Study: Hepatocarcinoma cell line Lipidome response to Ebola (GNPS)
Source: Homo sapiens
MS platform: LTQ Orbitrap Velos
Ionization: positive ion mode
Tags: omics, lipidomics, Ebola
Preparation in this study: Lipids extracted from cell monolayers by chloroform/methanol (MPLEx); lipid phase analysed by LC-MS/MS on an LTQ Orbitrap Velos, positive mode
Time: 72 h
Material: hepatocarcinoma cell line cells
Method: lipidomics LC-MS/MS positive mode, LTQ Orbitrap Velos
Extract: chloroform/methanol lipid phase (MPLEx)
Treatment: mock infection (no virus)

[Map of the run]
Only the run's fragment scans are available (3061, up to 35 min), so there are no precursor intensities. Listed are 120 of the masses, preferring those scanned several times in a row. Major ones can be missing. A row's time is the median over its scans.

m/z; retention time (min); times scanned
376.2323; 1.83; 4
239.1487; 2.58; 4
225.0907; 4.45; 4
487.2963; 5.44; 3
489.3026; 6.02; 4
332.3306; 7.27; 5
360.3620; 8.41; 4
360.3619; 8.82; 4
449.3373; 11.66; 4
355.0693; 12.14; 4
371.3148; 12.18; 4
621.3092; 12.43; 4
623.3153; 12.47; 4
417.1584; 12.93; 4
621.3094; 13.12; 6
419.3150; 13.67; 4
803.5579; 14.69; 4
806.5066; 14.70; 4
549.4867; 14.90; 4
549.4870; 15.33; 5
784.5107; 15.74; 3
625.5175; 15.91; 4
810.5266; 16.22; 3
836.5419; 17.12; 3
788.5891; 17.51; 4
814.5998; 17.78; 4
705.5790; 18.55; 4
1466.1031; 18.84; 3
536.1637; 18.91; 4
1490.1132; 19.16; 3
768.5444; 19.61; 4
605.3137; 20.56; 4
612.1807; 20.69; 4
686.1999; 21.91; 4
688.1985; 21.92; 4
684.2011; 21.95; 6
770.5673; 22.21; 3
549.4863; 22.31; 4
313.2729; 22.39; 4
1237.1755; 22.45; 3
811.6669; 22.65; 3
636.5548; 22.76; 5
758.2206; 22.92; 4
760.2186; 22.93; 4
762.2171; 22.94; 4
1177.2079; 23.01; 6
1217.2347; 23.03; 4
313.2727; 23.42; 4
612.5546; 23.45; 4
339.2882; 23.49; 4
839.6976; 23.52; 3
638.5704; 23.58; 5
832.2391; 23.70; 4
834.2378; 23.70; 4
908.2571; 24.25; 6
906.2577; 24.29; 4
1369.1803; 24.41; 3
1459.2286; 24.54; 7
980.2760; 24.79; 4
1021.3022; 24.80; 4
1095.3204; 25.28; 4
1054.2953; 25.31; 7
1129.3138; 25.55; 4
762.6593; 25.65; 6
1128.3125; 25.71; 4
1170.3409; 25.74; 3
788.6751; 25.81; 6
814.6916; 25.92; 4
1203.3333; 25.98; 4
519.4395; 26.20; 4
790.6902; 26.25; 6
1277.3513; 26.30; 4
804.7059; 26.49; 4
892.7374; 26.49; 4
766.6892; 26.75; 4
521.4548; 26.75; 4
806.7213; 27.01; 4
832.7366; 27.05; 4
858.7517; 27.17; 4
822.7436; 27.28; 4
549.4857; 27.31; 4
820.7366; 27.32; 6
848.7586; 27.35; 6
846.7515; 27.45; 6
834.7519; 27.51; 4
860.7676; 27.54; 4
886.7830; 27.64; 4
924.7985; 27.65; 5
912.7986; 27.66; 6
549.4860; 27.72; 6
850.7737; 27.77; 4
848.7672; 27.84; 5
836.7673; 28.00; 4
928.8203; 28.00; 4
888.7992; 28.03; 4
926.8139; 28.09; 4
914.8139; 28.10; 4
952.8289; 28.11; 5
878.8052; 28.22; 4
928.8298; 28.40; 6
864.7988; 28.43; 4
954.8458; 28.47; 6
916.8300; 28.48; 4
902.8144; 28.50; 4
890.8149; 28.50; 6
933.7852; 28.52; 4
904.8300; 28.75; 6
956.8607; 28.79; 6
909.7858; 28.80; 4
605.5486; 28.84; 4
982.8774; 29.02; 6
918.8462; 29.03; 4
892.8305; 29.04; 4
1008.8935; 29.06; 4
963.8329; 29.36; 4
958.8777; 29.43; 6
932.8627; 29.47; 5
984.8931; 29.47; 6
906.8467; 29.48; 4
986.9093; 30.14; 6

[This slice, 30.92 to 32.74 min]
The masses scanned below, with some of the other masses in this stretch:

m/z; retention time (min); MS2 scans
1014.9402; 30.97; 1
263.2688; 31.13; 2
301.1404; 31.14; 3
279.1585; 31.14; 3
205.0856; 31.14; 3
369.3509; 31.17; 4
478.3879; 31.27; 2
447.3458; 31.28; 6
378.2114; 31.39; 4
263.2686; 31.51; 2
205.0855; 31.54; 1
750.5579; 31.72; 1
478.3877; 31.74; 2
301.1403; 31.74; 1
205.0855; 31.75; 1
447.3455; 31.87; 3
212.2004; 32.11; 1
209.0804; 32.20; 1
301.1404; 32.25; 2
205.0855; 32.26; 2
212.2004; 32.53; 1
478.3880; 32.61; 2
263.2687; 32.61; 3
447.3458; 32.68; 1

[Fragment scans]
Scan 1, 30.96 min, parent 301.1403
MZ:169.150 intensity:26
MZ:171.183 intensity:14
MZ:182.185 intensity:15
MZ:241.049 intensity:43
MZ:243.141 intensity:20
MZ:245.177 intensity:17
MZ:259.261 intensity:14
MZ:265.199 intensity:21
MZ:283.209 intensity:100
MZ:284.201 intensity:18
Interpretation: The ion is C16H22NaO4+. This ion alone may not settle the call. Much of the strong signal is not assigned to this ion.

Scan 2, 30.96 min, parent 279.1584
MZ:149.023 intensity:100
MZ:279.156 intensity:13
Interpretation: Likely formula C16H22O4 ([M+H]+, ion C16H23O4+). (p = 0.77). Likely class: Benzene and substituted derivatives.
Peak assignments:
m/z 149.023 C8H5O3+ (loss of C8H18O)
m/z 279.156 C16H23O4+ precursor
Structure candidates for C16H22O4 [M+H]+, most likely first:
Dibutyl phthalate, CCCCOC(=O)c1ccccc1C(=O)OCCCC: 27%
Diisobutyl phthalate, CC(C)COC(=O)c1ccccc1C(=O)OCC(C)C: 8%
Octyl hydrogen phthalate, CCCCCCCCOC(=O)c1ccccc1C(=O)O: 7%
something else: 58%

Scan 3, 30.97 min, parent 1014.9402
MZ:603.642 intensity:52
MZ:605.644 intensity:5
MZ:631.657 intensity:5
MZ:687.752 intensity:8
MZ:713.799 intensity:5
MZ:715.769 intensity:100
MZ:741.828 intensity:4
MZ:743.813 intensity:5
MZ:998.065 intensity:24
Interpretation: Likely formula C65H120O6 ([M+NH4]+, ion C65H124NO6+). (p = 0.75). Likely class: Glycerolipids.
Peak assignments:
m/z 603.642 C42H83O+
m/z 715.769 C50H99O+

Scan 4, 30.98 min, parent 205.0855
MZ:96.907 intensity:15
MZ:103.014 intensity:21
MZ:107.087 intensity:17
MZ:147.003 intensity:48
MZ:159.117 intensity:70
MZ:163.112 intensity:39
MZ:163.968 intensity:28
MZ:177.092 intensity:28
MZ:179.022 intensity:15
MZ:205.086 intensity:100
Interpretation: Tentative composition C12H13O3+. This scan alone may not settle the call.

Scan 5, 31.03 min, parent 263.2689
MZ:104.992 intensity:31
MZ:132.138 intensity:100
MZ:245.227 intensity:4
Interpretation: Tentative composition C14H35N2O2+. (p = 0.74).
Peak assignments:
m/z 132.138 C7H18NO+ (loss of C7H17NO)

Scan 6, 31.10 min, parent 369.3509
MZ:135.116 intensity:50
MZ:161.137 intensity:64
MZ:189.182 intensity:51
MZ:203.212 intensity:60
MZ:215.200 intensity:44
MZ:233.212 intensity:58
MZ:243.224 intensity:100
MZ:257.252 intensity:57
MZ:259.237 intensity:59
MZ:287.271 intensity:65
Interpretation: The ion is C27H45+. This scan alone may not settle the call. Much of the strong signal is not assigned to this ion.

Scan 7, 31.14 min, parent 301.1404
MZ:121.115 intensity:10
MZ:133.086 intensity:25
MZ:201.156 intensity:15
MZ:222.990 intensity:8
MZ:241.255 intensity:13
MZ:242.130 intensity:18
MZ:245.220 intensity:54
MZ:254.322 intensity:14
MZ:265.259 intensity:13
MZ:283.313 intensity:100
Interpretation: Tentative composition C16H22NaO4+. This scan alone may not settle the call. Much of the strong signal is not assigned to this ion.

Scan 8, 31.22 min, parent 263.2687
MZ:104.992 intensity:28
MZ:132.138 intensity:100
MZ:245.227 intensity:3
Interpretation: Tentative composition C14H35N2O2+. (p = 0.74).
Peak assignments:
m/z 132.138 C7H18NO+ (loss of C7H17NO)

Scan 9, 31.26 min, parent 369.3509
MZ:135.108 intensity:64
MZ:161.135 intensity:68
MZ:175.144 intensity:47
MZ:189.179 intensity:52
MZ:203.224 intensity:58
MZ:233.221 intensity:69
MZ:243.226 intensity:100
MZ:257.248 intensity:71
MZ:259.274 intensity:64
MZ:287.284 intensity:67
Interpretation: Tentative composition C27H45+. This scan alone may not settle the call. Much of the strong signal is not assigned to this ion.

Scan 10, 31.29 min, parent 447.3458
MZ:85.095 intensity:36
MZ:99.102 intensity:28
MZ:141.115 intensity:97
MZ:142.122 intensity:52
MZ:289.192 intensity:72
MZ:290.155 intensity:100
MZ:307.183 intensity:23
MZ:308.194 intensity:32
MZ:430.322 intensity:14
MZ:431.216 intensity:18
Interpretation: Tentative composition C28H47O4+. This scan alone may not settle the call. Much of the strong signal is not assigned to this ion.

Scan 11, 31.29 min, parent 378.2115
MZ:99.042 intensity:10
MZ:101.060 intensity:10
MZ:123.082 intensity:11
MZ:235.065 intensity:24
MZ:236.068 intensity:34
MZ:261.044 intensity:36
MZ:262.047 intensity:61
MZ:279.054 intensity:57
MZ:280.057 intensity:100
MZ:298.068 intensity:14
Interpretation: Tentative composition C17H32NO8+. This spectrum alone may not be enough to confirm it.

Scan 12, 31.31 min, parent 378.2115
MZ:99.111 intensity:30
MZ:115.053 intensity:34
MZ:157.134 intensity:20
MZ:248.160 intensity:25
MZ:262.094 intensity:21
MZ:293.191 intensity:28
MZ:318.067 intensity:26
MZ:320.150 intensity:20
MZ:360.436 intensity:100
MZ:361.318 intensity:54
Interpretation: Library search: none. No confident formula.

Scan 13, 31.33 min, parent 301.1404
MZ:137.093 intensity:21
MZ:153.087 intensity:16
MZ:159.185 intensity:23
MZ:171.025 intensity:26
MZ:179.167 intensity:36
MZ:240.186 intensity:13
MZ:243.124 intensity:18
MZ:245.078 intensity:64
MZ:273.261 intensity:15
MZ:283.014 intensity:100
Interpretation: Tentative composition C16H22NaO4+.

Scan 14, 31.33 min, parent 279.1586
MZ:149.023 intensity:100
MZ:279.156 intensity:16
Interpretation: Likely formula C16H22O4 ([M+H]+, ion C16H23O4+). (p = 0.77). Likely class: Benzene and substituted derivatives.
Peak assignments:
m/z 149.023 C8H5O3+ (loss of C8H18O)
m/z 279.156 C16H23O4+ precursor
Structure candidates for C16H22O4 [M+H]+, most likely first:
Diisobutyl phthalate, CC(C)COC(=O)c1ccccc1C(=O)OCC(C)C: 27%
Dibutyl phthalate, CCCCOC(=O)c1ccccc1C(=O)OCCCC: 7%
Octyl hydrogen phthalate, CCCCCCCCOC(=O)c1ccccc1C(=O)O: 6%
something else: 60%

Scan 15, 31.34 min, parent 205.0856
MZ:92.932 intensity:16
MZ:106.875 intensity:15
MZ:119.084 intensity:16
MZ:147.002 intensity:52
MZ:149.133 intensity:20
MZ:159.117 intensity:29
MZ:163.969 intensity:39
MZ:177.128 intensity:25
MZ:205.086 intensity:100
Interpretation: Tentative composition C12H13O3+. This scan alone may not settle the call.

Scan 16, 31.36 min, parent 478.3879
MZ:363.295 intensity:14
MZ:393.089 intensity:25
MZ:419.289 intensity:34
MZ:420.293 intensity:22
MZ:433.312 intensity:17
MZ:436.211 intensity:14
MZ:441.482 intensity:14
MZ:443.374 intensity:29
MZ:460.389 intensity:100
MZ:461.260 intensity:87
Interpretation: Tentative composition C29H52NO4+. Much of the strong signal is not assigned to this ion.

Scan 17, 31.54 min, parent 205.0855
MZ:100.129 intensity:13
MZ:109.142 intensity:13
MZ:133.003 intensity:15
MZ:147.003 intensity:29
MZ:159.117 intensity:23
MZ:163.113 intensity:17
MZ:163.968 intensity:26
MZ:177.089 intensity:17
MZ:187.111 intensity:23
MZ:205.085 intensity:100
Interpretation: Tentative composition C12H13O3+. This scan alone may not settle the call.

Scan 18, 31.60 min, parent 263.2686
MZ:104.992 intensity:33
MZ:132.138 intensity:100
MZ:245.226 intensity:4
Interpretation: Tentative composition C14H35N2O2+. (p = 0.74).
Peak assignments:
m/z 132.138 C7H18NO+ (loss of C7H17NO)

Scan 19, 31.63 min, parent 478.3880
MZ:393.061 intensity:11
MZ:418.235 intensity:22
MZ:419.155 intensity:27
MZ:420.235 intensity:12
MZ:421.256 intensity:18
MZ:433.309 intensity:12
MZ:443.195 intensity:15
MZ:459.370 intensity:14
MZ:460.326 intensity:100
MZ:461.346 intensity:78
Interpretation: Tentative composition C29H52NO4+. Much of the strong signal is not assigned to this ion.

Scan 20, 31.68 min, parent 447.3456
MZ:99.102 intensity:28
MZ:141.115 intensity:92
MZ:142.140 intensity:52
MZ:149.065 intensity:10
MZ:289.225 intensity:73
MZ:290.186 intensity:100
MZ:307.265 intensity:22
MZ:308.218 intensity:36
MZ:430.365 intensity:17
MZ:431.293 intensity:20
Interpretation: Tentative composition C28H47O4+. Much of the strong signal is not assigned to this ion.

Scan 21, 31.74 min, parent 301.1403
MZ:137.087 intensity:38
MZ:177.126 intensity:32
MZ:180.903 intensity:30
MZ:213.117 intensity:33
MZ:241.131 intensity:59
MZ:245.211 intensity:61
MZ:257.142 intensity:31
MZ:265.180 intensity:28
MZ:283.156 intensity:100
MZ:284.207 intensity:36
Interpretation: Tentative composition C16H22NaO4+. This scan alone may not settle the call. Much of the strong signal is not assigned to this ion.

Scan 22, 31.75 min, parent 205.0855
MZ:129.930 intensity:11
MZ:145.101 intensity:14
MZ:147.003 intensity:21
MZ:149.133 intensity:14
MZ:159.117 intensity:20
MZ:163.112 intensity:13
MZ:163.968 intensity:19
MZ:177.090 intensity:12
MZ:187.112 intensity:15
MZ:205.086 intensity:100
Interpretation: Tentative composition C12H13O3+. This scan alone may not settle the call.

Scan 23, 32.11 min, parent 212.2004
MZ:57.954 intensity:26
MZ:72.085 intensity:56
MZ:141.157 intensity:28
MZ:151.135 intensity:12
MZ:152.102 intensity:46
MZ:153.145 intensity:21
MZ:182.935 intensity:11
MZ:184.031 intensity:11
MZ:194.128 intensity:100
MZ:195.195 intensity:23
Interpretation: Tentative composition C13H26NO+. Much of the strong signal is not assigned to this ion.

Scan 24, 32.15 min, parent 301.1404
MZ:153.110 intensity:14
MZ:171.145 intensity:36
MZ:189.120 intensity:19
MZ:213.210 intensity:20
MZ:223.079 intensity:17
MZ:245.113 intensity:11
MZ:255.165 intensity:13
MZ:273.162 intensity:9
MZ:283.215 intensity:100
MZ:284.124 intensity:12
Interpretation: Tentative composition C16H22NaO4+. This scan alone may not settle the call. Much of the strong signal is not assigned to this ion.

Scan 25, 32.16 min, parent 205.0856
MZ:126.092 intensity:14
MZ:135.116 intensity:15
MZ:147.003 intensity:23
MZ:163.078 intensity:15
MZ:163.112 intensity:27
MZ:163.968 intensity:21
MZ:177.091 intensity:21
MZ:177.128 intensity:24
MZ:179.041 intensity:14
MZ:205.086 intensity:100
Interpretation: Tentative composition C12H13O3+. This scan alone may not settle the call.

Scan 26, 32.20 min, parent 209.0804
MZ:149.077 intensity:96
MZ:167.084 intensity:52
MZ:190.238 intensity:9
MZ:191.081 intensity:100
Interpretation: Tentative composition C11H13O4+. This scan alone may not settle the call. Much of the strong signal is not assigned to this ion.

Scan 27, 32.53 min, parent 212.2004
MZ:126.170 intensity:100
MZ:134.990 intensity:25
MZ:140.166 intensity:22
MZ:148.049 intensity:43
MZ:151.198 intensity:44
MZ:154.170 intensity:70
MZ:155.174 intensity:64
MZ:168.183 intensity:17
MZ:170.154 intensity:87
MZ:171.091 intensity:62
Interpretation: Likely formula C13H25NO ([M+H]+, ion C13H26NO+). Much of the strong signal is not assigned to this ion.

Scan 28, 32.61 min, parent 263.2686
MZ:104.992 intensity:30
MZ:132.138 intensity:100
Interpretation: Tentative composition C14H35N2O2+. (p = 0.74).
Peak assignments:
m/z 132.138 C7H18NO+ (loss of C7H17NO)

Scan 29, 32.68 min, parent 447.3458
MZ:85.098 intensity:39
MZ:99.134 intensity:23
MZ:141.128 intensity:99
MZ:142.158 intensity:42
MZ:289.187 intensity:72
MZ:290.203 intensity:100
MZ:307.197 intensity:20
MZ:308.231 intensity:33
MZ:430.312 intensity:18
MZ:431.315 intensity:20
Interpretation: Tentative composition C28H47O4+. Much of the strong signal is not assigned to this ion.

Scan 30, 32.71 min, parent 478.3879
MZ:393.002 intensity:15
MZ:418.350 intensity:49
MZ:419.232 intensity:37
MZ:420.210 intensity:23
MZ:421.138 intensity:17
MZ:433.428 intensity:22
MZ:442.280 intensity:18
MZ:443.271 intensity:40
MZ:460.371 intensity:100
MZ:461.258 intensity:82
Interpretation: Tentative composition C29H52NO4+. Much of the strong signal is not assigned to this ion.

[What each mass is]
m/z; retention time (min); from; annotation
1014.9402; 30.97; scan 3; probably C65H120O6 [M+NH4]+
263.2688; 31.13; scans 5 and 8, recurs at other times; tentatively C14H35N2O2+ (perhaps background, or a peak's tail)
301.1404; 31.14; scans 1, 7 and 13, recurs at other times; probably C16H22NaO4+ (the spectrum may be mixed) (perhaps background, or a peak's tail)
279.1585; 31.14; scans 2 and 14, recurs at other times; probably C16H22O4 [M+H]+ (perhaps background, or a peak's tail)
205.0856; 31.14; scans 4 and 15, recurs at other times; tentatively C12H13O3+ (perhaps background, or a peak's tail)
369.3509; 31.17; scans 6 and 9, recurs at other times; probably C27H45+ (the spectrum may be mixed) (perhaps background, or a peak's tail)
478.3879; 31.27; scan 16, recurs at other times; tentatively C29H52NO4+ (the spectrum may be mixed) (perhaps background, or a peak's tail)
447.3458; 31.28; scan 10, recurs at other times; tentatively C28H47O4+ (the spectrum may be mixed) (perhaps background, or a peak's tail)
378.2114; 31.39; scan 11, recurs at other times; tentatively C17H32NO8+ (perhaps background, or a peak's tail)
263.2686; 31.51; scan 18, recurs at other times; tentatively C14H35N2O2+ (perhaps background, or a peak's tail)
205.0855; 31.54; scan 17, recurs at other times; tentatively C12H13O3+ (perhaps background, or a peak's tail)
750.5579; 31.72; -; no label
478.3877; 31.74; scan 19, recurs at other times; tentatively C29H52NO4+ (the spectrum may be mixed) (perhaps background, or a peak's tail)
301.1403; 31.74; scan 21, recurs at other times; tentatively C16H22NaO4+ (the spectrum may be mixed) (perhaps background, or a peak's tail)
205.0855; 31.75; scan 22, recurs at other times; tentatively C12H13O3+ (perhaps background, or a peak's tail)
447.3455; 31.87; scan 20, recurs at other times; tentatively C28H47O4+ (the spectrum may be mixed) (perhaps background, or a peak's tail)
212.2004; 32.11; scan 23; tentatively C13H26NO+ (the spectrum may be mixed)
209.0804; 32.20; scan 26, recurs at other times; tentatively C11H13O4+ (the spectrum may be mixed) (perhaps background, or a peak's tail)
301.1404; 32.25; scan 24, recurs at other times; tentatively C16H22NaO4+ (the spectrum may be mixed) (perhaps background, or a peak's tail)
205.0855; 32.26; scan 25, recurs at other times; tentatively C12H13O3+ (perhaps background, or a peak's tail)
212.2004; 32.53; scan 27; probably C13H25NO [M+H]+ (the spectrum may be mixed)
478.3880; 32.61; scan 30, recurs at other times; tentatively C29H52NO4+ (the spectrum may be mixed) (perhaps background, or a peak's tail)
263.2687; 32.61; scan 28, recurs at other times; tentatively C14H35N2O2+ (perhaps background, or a peak's tail)
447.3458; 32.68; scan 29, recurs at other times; tentatively C28H47O4+ (the spectrum may be mixed) (perhaps background, or a peak's tail)